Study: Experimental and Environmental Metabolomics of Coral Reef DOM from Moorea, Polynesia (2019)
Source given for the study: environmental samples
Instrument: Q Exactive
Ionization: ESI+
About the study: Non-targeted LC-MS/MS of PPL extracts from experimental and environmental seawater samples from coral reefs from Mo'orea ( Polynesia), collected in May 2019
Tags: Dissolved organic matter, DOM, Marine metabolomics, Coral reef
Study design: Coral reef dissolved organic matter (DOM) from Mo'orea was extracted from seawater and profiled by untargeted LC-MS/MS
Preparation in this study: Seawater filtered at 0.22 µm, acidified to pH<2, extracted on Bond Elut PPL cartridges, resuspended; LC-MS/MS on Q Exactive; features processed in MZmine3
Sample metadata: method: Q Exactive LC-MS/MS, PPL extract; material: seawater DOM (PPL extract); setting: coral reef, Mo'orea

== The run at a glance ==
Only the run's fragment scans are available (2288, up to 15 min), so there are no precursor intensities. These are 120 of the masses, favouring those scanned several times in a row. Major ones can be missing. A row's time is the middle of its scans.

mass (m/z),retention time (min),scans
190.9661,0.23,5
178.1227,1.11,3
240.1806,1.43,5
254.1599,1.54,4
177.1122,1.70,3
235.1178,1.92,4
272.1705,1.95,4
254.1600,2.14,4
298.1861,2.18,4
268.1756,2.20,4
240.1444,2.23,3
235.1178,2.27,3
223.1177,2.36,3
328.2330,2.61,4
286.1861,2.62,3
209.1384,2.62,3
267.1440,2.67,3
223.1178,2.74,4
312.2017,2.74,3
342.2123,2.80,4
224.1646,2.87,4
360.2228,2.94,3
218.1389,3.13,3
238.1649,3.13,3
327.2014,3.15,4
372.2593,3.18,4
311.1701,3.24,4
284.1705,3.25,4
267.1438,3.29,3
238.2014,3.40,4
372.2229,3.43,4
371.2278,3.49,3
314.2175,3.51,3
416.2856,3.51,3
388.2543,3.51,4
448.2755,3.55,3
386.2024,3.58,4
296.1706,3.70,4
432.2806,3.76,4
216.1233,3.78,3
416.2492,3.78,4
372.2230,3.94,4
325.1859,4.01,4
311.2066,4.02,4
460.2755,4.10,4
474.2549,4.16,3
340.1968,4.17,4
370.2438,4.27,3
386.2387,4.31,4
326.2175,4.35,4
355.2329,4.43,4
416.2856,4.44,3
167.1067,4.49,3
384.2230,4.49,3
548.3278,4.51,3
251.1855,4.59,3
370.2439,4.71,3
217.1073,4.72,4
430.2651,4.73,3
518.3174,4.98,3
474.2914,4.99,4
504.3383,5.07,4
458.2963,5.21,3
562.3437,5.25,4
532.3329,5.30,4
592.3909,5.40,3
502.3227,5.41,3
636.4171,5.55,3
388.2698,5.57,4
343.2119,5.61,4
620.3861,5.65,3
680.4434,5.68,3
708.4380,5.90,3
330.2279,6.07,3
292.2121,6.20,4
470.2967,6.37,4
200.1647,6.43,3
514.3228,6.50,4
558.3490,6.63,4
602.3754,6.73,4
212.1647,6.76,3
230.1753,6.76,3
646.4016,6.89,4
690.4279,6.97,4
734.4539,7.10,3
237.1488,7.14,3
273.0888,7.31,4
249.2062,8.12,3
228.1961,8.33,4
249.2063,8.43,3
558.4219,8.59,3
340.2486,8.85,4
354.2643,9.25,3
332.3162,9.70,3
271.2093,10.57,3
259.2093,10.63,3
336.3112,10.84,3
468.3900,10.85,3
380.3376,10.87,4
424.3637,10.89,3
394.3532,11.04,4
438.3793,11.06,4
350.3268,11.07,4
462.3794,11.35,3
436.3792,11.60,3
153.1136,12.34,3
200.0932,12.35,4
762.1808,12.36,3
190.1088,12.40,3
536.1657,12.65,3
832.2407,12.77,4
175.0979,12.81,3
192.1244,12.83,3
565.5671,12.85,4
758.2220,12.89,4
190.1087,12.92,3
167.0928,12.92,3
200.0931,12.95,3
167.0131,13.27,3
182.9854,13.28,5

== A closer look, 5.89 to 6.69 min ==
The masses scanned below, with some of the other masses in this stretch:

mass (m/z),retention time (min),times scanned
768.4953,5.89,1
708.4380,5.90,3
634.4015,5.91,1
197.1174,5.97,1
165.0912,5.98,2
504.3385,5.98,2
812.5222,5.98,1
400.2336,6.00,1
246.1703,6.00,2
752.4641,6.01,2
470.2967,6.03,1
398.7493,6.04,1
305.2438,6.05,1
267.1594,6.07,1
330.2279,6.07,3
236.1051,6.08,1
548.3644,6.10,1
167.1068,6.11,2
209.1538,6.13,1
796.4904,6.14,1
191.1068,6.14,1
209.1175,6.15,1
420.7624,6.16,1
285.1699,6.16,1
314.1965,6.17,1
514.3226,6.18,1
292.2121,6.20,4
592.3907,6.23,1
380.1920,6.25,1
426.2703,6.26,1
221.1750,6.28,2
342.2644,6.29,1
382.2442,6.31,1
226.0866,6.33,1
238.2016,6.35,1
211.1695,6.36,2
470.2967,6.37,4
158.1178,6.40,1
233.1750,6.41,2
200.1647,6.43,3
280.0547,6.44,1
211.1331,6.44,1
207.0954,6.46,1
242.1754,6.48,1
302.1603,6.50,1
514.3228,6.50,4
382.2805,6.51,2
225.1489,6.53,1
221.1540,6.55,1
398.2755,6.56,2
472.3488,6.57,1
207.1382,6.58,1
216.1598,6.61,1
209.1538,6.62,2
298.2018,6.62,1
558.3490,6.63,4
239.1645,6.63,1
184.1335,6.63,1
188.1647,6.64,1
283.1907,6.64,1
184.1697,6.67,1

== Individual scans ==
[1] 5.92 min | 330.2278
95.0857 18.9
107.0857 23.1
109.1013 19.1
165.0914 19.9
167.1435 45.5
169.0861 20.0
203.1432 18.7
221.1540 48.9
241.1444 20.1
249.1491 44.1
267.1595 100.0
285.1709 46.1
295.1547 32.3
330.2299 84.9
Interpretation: Neutral losses: C2H7N to 285.1709. By mass alone: 169.0861 C9H13O3+, 167.1435 C11H19O+, 109.1013 C8H13+, 107.0857 C8H11+, 95.0857 C7H11+.

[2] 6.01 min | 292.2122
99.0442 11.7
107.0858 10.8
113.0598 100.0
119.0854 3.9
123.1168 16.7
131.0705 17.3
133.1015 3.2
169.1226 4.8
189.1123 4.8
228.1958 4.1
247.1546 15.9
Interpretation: Best ion formula, uncertain: C14H30NO5+.
Peak assignments: 99.0442 C5H7O2+; 107.0858 C8H11+; 113.0598 C6H9O2+; 123.1168 C9H15+; 131.0705 C6H11O3+; 189.1123 C9H17O4+; 228.1958 C13H26NO2+ (CH2O2 + H2O lost); 247.1546 C12H23O5+ (C2H7N lost)

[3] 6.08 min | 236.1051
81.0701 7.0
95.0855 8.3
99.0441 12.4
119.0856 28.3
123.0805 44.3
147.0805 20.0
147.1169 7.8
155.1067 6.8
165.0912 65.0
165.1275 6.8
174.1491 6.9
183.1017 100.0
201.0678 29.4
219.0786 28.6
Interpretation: Composition C10H19ClNO3+; not identified further.
Peak assignments: 81.0701 C6H9+; 95.0855 C7H11+; 99.0441 C5H7O2+; 119.0856 C9H11+; 123.0805 C8H11O+; 155.1067 C9H15O2+ (CH4ClNO lost); 201.0678 C10H14ClO2+ (H2O + NH3 lost); 219.0786 C10H16ClO3+ (NH3 lost)

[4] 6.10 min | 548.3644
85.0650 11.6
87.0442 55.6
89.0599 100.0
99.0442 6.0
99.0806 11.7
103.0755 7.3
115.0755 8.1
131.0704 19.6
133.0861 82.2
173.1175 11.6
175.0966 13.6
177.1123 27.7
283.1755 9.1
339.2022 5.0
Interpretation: Likely formula C24H50O12 ([M+NH4]+, ion C24H54NO12+).
Chance of each structure for C24H50O12 [M+NH4]+: CCOCCOCCOCCOCCOCCOCCOCCOCCOCCOCCOCCO (in silico), p=13%; other, p=87%
Peak assignments: 85.0650 C5H9O+; 87.0442 C4H7O2+; 89.0599 C4H9O2+; 99.0442 C5H7O2+; 99.0806 C6H11O+; 103.0755 C5H11O2+; 115.0755 C6H11O2+; 131.0704 C6H11O3+; 133.0861 C6H13O3+; 173.1175 C9H17O3+; 175.0966 C8H15O4+; 177.1123 C8H17O4+; 283.1755 C12H27O7+

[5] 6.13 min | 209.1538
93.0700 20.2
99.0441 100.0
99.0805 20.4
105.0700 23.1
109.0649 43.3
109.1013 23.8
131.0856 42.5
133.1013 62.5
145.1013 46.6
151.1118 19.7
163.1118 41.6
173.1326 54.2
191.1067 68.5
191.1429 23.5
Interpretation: Likely formula C13H20O2 ([M+H]+, ion C13H21O2+).
Peak assignments: 93.0700 C7H9+; 99.0441 C5H7O2+; 99.0805 C6H11O+; 105.0700 C8H9+; 109.0649 C7H9O+; 109.1013 C8H13+; 131.0856 C10H11+; 133.1013 C10H13+ (C3H8O2 lost); 145.1013 C11H13+; 151.1118 C10H15O+ (C3H6O lost); 163.1118 C11H15O+ (C2H6O lost); 173.1326 C13H17+ (2 H2O lost); 191.1429 C13H19O+ (H2O lost)

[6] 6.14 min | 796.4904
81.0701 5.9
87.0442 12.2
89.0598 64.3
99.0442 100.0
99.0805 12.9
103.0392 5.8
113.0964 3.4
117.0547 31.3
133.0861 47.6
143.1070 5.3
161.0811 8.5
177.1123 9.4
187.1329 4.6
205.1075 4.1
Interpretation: Likely formula C35H70O18 ([M+NH4]+, ion C35H74NO18+).
Peak assignments: 81.0701 C6H9+; 87.0442 C4H7O2+; 89.0598 C4H9O2+; 99.0442 C5H7O2+; 99.0805 C6H11O+; 103.0392 C4H7O3+; 117.0547 C5H9O3+; 133.0861 C6H13O3+; 143.1070 C8H15O2+; 161.0811 C7H13O4+; 177.1123 C8H17O4+; 187.1329 C10H19O3+; 205.1075 C9H17O5+

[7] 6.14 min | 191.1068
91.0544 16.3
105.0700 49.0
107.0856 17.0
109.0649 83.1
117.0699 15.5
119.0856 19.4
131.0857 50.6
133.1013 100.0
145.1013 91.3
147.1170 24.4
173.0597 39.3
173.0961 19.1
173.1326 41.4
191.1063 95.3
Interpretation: Composition C12H15O2+; not identified further.
Peak assignments: 91.0544 C7H7+; 105.0700 C8H9+ (C4H6O2 lost); 107.0856 C8H11+ (C4H4O2 lost); 109.0649 C7H9O+ (C5H6O lost); 117.0699 C9H9+ (C3H6O2 lost); 119.0856 C9H11+ (C3H4O2 lost); 131.0857 C10H11+ (C2H4O2 lost); 133.1013 C10H13+ (C2H2O2 lost); 145.1013 C11H13+ (CH2O2 lost); 147.1170 C11H15+ (CO2 lost); 173.0961 C12H13O+ (H2O lost); 191.1063 precursor

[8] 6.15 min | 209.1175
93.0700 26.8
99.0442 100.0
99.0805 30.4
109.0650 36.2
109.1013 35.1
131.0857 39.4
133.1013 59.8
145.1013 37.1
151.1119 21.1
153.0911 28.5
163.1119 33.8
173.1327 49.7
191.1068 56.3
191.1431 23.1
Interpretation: Composition C12H17O3+; not identified further.
Peak assignments: 93.0700 C7H9+; 99.0442 C5H7O2+; 99.0805 C6H11O+; 109.0650 C7H9O+; 109.1013 C8H13+; 131.0857 C10H11+ (C2H6O3 lost); 133.1013 C10H13+ (C2H4O3 lost); 145.1013 C11H13+ (CH2O2 + H2O lost); 151.1119 C10H15O+ (C2H2O2 lost); 153.0911 C9H13O2+ (C3H4O lost); 163.1119 C11H15O+ (CH2O2 lost); 191.1068 C12H15O2+ (H2O lost)

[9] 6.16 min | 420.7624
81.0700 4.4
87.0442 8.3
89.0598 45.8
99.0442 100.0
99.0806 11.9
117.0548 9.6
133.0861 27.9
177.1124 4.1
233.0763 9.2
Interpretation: By mass alone: 133.0861 C6H13O3+, 117.0548 C5H9O3+, 99.0806 C6H11O+, 99.0442 C5H7O2+, 89.0598 C4H9O2+, 87.0442 C4H7O2+. Commonly read as 133.0861 (polyethylene glycol unit), 89.0598 (polyethylene glycol unit), though other structures fit.

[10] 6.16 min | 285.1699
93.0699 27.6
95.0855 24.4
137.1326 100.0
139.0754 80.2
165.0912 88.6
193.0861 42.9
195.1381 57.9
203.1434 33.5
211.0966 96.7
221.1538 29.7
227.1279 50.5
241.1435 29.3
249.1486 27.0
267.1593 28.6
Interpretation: Composition C15H25O5+; not identified further.
Peak assignments: 93.0699 C7H9+; 95.0855 C7H11+; 137.1326 C10H17+; 139.0754 C8H11O2+; 165.0912 C10H13O2+; 195.1381 C12H19O2+ (C3H6O3 lost); 203.1434 C14H19O+; 211.0966 C11H15O4+ (C4H10O lost); 221.1538 C14H21O2+ (CH2O2 + H2O lost); 227.1279 C12H19O4+ (C3H6O lost); 241.1435 C13H21O4+ (C2H4O lost); 249.1486 C15H21O3+ (2 H2O lost); 267.1593 C15H23O4+ (H2O lost)

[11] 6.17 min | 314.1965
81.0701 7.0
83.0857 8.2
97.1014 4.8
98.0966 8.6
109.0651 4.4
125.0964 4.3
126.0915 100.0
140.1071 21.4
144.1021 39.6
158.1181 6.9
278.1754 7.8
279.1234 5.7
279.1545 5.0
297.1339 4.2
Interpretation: Composition C16H28NO5+; not identified further.
Peak assignments: 81.0701 C6H9+; 83.0857 C6H11+; 97.1014 C7H13+; 98.0966 C6H12N+; 109.0651 C7H9O+; 125.0964 C8H13O+; 126.0915 C7H12NO+; 140.1071 C8H14NO+; 144.1021 C7H14NO2+; 158.1181 C8H16NO2+; 278.1754 C16H24NO3+ (2 H2O lost)

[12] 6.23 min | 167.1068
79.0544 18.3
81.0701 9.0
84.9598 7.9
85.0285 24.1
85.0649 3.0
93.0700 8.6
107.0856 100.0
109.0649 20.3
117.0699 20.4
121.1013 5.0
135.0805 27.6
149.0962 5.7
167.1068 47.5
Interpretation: Likely formula C10H14O2 ([M+H]+, ion C10H15O2+).
Chance of each structure for C10H14O2 [M+H]+: methyl 3-cyclohexylprop-2-ynoate, COC(=O)C#CC1CCCCC1, p=7%; 3-methoxy-3a,4,5,6,7,7a-hexahydroinden-1-one, COC1=CC(=O)C2CCCCC12, p=6%; other, p=87%
Peak assignments: 79.0544 C6H7+ (C4H8O2 lost); 81.0701 C6H9+ (C4H6O2 lost); 85.0285 C4H5O2+ (C6H10 lost); 93.0700 C7H9+ (C3H6O2 lost); 107.0856 C8H11+ (C2H4O2 lost); 109.0649 C7H9O+ (C3H6O lost); 117.0699 C9H9+; 121.1013 C9H13+ (CH2O2 lost); 135.0805 C9H11O+ (CH4O lost); 149.0962 C10H13O+ (H2O lost); 167.1068 precursor

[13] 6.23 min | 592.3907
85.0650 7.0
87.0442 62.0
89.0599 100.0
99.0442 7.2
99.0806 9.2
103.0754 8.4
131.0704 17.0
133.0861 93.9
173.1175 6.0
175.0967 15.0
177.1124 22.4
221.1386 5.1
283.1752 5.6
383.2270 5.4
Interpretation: [M+NH4]+ of C26H54O13; a weak lead is OCCOCCOCCOCCOCCOCCCCOCCOCCOCCOCCOCCOCCO or something close to it. Likely class: Organooxygen compounds.
Peak assignments: 85.0650 C5H9O+; 87.0442 C4H7O2+; 89.0599 C4H9O2+; 99.0442 C5H7O2+; 99.0806 C6H11O+; 103.0754 C5H11O2+; 131.0704 C6H11O3+; 133.0861 C6H13O3+; 173.1175 C9H17O3+; 175.0967 C8H15O4+; 177.1124 C8H17O4+; 221.1386 C10H21O5+; 283.1752 C12H27O7+

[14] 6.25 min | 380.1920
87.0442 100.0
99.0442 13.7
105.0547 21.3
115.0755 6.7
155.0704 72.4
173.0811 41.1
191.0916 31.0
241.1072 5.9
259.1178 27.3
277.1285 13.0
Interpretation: Likely CC(O)CC(=O)OC(C)CC(=O)OC(C)CC(=O)OC(C)CC(=O)O (C16H26O9, [M+NH4]+).
Chance of each structure for C16H26O9 [M+NH4]+: CC(O)CC(=O)OC(C)CC(=O)OC(C)CC(=O)OC(C)CC(=O)O, p=71%; other, p=29%
Peak assignments: 87.0442 C4H7O2+; 99.0442 C5H7O2+; 105.0547 C4H9O3+; 115.0755 C6H11O2+; 155.0704 C8H11O3+; 173.0811 C8H13O4+; 191.0916 C8H15O5+; 259.1178 C12H19O6+; 277.1285 C12H21O7+

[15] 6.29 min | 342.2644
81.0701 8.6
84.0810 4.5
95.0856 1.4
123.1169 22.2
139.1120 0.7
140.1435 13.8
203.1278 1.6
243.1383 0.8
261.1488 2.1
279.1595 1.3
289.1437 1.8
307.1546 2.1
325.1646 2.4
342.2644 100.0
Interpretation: Composition C19H36NO4+; not identified further.
Peak assignments: 81.0701 C6H9+; 84.0810 C5H10N+; 95.0856 C7H11+; 123.1169 C9H15+; 140.1435 C9H18N+; 203.1278 C10H19O4+; 342.2644 precursor

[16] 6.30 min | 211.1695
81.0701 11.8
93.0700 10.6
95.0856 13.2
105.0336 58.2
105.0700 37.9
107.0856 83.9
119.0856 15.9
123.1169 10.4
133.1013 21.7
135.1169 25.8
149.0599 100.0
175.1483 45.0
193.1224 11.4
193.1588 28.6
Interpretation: Likely formula C13H22O2 ([M+H]+, ion C13H23O2+).
Peak assignments: 81.0701 C6H9+; 93.0700 C7H9+; 95.0856 C7H11+; 105.0700 C8H9+; 107.0856 C8H11+; 123.1169 C9H15+ (C4H8O2 lost); 133.1013 C10H13+; 135.1169 C10H15+ (C3H8O2 lost); 175.1483 C13H19+ (2 H2O lost); 193.1588 C13H21O+ (H2O lost)

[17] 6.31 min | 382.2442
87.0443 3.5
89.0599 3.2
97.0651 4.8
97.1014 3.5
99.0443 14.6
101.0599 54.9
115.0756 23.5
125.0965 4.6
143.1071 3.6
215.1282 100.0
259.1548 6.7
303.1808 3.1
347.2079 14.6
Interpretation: Composition C17H36NO8+; not identified further. This scan alone may not settle the call.

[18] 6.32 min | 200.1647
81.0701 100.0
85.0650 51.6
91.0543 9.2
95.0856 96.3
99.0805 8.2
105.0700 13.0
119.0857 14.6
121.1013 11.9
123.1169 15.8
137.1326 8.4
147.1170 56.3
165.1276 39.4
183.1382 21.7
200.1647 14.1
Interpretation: Composition C11H22NO2+; not identified further.
Peak assignments: 81.0701 C6H9+; 85.0650 C5H9O+; 91.0543 C7H7+; 95.0856 C7H11+; 99.0805 C6H11O+; 105.0700 C8H9+; 119.0857 C9H11+; 121.1013 C9H13+; 123.1169 C9H15+ (C2H7NO2 lost); 137.1326 C10H17+ (CH5NO2 lost); 147.1170 C11H15+ (2 H2O + NH3 lost); 165.1276 C11H17O+ (H2O + NH3 lost); 183.1382 C11H19O2+ (NH3 lost); 200.1647 precursor

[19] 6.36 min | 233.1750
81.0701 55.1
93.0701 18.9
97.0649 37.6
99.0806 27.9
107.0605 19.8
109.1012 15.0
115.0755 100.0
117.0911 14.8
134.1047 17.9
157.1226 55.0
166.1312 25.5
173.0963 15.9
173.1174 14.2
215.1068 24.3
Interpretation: Likely formula C12H24O4 ([M+H]+, ion C12H25O4+).
Peak assignments: 81.0701 C6H9+; 93.0701 C7H9+; 97.0649 C6H9O+; 99.0806 C6H11O+; 109.1012 C8H13+; 115.0755 C6H11O2+; 117.0911 C6H13O2+; 157.1226 C9H17O2+ (C3H8O2 lost); 173.1174 C9H17O3+ (C3H8O lost)

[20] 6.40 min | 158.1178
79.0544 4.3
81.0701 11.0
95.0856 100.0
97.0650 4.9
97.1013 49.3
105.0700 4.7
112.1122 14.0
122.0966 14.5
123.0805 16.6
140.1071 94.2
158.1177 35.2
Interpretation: Likely formula C8H15NO2 ([M+H]+, ion C8H16NO2+).
Peak assignments: 79.0544 C6H7+; 81.0701 C6H9+ (C2H7NO2 lost); 95.0856 C7H11+ (CH5NO2 lost); 97.0650 C6H9O+ (C2H7NO lost); 97.1013 C7H13+ (CH3NO2 lost); 105.0700 C8H9+ (2 H2O + NH3 lost); 112.1122 C7H14N+ (CH2O2 lost); 122.0966 C8H12N+ (2 H2O lost); 123.0805 C8H11O+ (H2O + NH3 lost); 140.1071 C8H14NO+ (H2O lost); 158.1177 precursor

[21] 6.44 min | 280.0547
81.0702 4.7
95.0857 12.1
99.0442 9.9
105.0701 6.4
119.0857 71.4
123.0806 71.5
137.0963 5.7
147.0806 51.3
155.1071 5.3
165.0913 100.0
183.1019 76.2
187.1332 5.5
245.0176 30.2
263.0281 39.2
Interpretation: Likely formula C10H15BrO3 ([M+NH4]+, ion C10H19BrNO3+).
Peak assignments: 81.0702 C6H9+; 95.0857 C7H11+; 99.0442 C5H7O2+; 105.0701 C8H9+; 119.0857 C9H11+; 123.0806 C8H11O+; 137.0963 C9H13O+; 147.0806 C10H11O+; 155.1071 C9H15O2+; 187.1332 C10H19O3+ (BrN lost); 245.0176 C10H14BrO2+ (H2O + NH3 lost); 263.0281 C10H16BrO3+ (NH3 lost)

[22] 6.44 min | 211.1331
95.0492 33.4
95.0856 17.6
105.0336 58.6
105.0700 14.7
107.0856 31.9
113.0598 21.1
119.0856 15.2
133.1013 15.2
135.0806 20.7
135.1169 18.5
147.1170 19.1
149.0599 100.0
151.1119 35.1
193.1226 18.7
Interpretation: Composition C12H19O3+; not identified further.
Peak assignments: 95.0492 C6H7O+; 95.0856 C7H11+; 105.0336 C7H5O+; 105.0700 C8H9+; 107.0856 C8H11+; 113.0598 C6H9O2+ (C6H10O lost); 119.0856 C9H11+ (C3H8O3 lost); 133.1013 C10H13+ (C2H6O3 lost); 135.0806 C9H11O+ (C3H8O2 lost); 135.1169 C10H15+ (C2H4O3 lost); 147.1170 C11H15+ (CH2O2 + H2O lost); 149.0599 C9H9O2+; 151.1119 C10H15O+ (C2H4O2 lost); 193.1226 C12H17O2+ (H2O lost)

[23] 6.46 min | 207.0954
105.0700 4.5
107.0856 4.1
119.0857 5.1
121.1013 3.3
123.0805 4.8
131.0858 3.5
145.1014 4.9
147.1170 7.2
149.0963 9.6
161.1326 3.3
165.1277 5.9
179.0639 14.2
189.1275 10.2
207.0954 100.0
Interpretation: Best ion formula, uncertain: C11H15N2S+.
Chance of each structure for C11H14N2S [M+H]+: N,N-diethyl-1,3-benzothiazol-2-amine, CCN(CC)c1nc2ccccc2s1, p=14%; other, p=86%
Peak assignments: 105.0700 C8H9+; 107.0856 C8H11+; 119.0857 C9H11+ (C2H4N2S lost); 121.1013 C9H13+ (C2H2N2S lost); 131.0858 C10H11+ (CH4N2S lost); 145.1014 C11H13+ (H2N2S lost); 147.1170 C11H15+ (N2S lost); 179.0639 C9H11N2S+ (C2H4 lost); 207.0954 precursor

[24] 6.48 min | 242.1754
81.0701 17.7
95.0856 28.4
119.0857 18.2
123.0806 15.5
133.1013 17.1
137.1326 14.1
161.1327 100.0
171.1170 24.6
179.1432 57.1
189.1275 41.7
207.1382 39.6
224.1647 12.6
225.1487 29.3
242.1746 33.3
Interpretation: Composition C13H24NO3+; not identified further.
Peak assignments: 81.0701 C6H9+; 95.0856 C7H11+; 119.0857 C9H11+; 123.0806 C8H11O+; 133.1013 C10H13+; 137.1326 C10H17+; 161.1327 C12H17+; 171.1170 C13H15+; 179.1432 C12H19O+ (CH5NO2 lost); 189.1275 C13H17O+ (2 H2O + NH3 lost); 207.1382 C13H19O2+ (H2O + NH3 lost); 224.1647 C13H22NO2+ (H2O lost); 225.1487 C13H21O3+ (NH3 lost); 242.1746 precursor

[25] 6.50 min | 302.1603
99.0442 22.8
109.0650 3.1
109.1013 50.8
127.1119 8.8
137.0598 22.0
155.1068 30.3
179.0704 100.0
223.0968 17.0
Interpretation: Likely formula C14H20O6 ([M+NH4]+, ion C14H24NO6+). This scan alone may not settle the call.
Peak assignments: 99.0442 C5H7O2+; 109.1013 C8H13+; 127.1119 C8H15O+; 137.0598 C8H9O2+; 155.1068 C9H15O2+; 223.0968 C12H15O4+

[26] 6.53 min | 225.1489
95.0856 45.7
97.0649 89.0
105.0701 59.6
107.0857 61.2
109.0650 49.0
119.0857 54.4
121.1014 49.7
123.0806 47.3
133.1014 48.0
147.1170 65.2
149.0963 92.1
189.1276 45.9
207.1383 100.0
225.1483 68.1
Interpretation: Composition C13H21O3+; not identified further.
Peak assignments: 95.0856 C7H11+; 97.0649 C6H9O+; 105.0701 C8H9+; 107.0857 C8H11+; 109.0650 C7H9O+; 119.0857 C9H11+; 121.1014 C9H13+; 123.0806 C8H11O+; 133.1014 C10H13+ (C3H8O3 lost); 147.1170 C11H15+ (C2H6O3 lost); 149.0963 C10H13O+ (C3H8O2 lost); 189.1276 C13H17O+ (2 H2O lost); 207.1383 C13H19O2+ (H2O lost); 225.1483 precursor

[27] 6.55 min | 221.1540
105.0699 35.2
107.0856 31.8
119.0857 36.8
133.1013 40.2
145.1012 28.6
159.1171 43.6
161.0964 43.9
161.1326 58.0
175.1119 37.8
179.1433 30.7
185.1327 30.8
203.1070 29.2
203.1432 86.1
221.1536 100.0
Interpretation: Composition C14H21O2+; not identified further.
Peak assignments: 105.0699 C8H9+; 107.0856 C8H11+; 119.0857 C9H11+; 133.1013 C10H13+ (C4H8O2 lost); 145.1012 C11H13+ (C3H8O2 lost); 159.1171 C12H15+ (C2H6O2 lost); 161.0964 C11H13O+ (C3H8O lost); 161.1326 C12H17+ (C2H4O2 lost); 175.1119 C12H15O+ (C2H6O lost); 179.1433 C12H19O+ (C2H2O lost); 185.1327 C14H17+ (2 H2O lost); 203.1432 C14H19O+ (H2O lost); 221.1536 precursor

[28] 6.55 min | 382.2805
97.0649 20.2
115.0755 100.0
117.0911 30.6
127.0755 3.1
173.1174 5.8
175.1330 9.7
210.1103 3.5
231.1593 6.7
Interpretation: Likely formula C18H36O7 ([M+NH4]+, ion C18H40NO7+).
Chance of each structure for C18H36O7 [M+NH4]+: CC(O)COC(C)COC(C)COC(C)COC(C)COCC1CO1 (in silico), p=7%; CC(O)COC(C)COCC(C)OCC(C)OCC1COC(C)(C)O1, p=4%; CC(=O)COCC(C)OCC(C)OCC(C)OCC(C)OCC(C)O (in silico), p=3%; other, p=86%
Peak assignments: 97.0649 C6H9O+; 115.0755 C6H11O2+; 117.0911 C6H13O2+; 173.1174 C9H17O3+; 175.1330 C9H19O3+

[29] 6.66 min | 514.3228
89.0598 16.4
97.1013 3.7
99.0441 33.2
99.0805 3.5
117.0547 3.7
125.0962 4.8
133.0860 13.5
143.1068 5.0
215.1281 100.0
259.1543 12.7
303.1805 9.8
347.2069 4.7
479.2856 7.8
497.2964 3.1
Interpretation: Likely formula C23H44O11 ([M+NH4]+, ion C23H48NO11+).
Peak assignments: 89.0598 C4H9O2+; 99.0441 C5H7O2+; 125.0962 C8H13O+; 133.0860 C6H13O3+; 143.1068 C8H15O2+; 215.1281 C11H19O4+; 259.1543 C13H23O5+; 479.2856 C23H43O10+ (H2O + NH3 lost)

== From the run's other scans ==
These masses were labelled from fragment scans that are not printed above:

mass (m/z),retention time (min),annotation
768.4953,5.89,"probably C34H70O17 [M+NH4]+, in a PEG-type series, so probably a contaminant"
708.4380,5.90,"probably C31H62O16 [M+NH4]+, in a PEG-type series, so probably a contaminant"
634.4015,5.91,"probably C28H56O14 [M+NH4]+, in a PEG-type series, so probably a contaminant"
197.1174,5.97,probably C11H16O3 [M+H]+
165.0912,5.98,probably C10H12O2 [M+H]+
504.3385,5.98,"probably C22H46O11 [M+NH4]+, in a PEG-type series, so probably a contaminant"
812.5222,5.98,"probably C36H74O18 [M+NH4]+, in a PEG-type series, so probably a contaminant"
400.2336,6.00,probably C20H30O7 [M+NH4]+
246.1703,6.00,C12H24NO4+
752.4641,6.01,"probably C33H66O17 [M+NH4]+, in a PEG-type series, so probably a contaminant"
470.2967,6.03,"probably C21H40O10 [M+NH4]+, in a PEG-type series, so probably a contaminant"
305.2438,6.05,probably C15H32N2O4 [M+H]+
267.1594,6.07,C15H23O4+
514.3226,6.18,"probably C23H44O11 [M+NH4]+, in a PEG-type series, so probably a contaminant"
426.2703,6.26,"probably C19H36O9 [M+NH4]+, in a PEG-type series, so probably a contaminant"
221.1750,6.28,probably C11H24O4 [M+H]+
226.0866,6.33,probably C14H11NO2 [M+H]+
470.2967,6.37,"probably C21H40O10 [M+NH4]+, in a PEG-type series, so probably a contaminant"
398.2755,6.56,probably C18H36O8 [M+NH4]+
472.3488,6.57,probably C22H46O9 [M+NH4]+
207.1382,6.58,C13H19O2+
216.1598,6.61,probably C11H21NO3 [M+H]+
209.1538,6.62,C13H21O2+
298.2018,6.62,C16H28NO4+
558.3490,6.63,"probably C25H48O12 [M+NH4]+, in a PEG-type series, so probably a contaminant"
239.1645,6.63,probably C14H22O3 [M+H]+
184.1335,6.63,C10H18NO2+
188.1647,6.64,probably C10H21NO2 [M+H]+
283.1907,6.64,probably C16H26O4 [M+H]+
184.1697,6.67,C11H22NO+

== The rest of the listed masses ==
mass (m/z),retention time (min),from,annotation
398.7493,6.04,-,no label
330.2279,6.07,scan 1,no label
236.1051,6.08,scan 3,C10H19ClNO3+
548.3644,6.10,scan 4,"probably C24H50O12 [M+NH4]+, in a PEG-type series, so probably a contaminant"
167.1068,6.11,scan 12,probably C10H14O2 [M+H]+
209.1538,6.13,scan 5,probably C13H20O2 [M+H]+
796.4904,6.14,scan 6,"probably C35H70O18 [M+NH4]+, in a PEG-type series, so probably a contaminant"
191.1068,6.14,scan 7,C12H15O2+
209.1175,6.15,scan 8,C12H17O3+
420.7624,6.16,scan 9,no label
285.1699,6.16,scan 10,C15H25O5+
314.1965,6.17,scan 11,C16H28NO5+
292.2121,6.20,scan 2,tentatively C14H30NO5+
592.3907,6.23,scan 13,"tentatively OCCOCCOCCOCCOCCOCCCCOCCOCCOCCOCCOCCOCCO or an isomer, C26H54O13 [M+NH4]+, usually a lab contaminant"
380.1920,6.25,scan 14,"likely CC(O)CC(=O)OC(C)CC(=O)OC(C)CC(=O)OC(C)CC(=O)O, C16H26O9 [M+NH4]+"
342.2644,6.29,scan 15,C19H36NO4+
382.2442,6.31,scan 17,"probably C17H36NO8+, in a PEG-type series, so probably a contaminant"
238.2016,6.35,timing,probably [M+NH4]+ of the molecule that gives 221.1750 (C11H24O4)
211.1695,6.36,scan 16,probably C13H22O2 [M+H]+
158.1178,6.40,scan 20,probably C8H15NO2 [M+H]+
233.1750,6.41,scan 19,probably C12H24O4 [M+H]+
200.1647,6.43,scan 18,C11H22NO2+
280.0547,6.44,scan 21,probably C10H15BrO3 [M+NH4]+
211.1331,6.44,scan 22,C12H19O3+
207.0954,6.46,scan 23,tentatively C11H15N2S+
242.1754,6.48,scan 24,C13H24NO3+
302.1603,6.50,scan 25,"probably C14H20O6 [M+NH4]+, in a PEG-type series, so probably a contaminant"
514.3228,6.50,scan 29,"probably C23H44O11 [M+NH4]+, in a PEG-type series, so probably a contaminant"
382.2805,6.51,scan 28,probably C18H36O7 [M+NH4]+
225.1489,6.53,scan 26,C13H21O3+
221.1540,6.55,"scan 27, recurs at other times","C14H21O2+ (perhaps background, or a peak's tail)"

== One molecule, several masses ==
- At 6.28 min, 2 masses probably come from one molecule, C11H24O4: 221.1750 [M+H]+ and 238.2016 [M+NH4]+.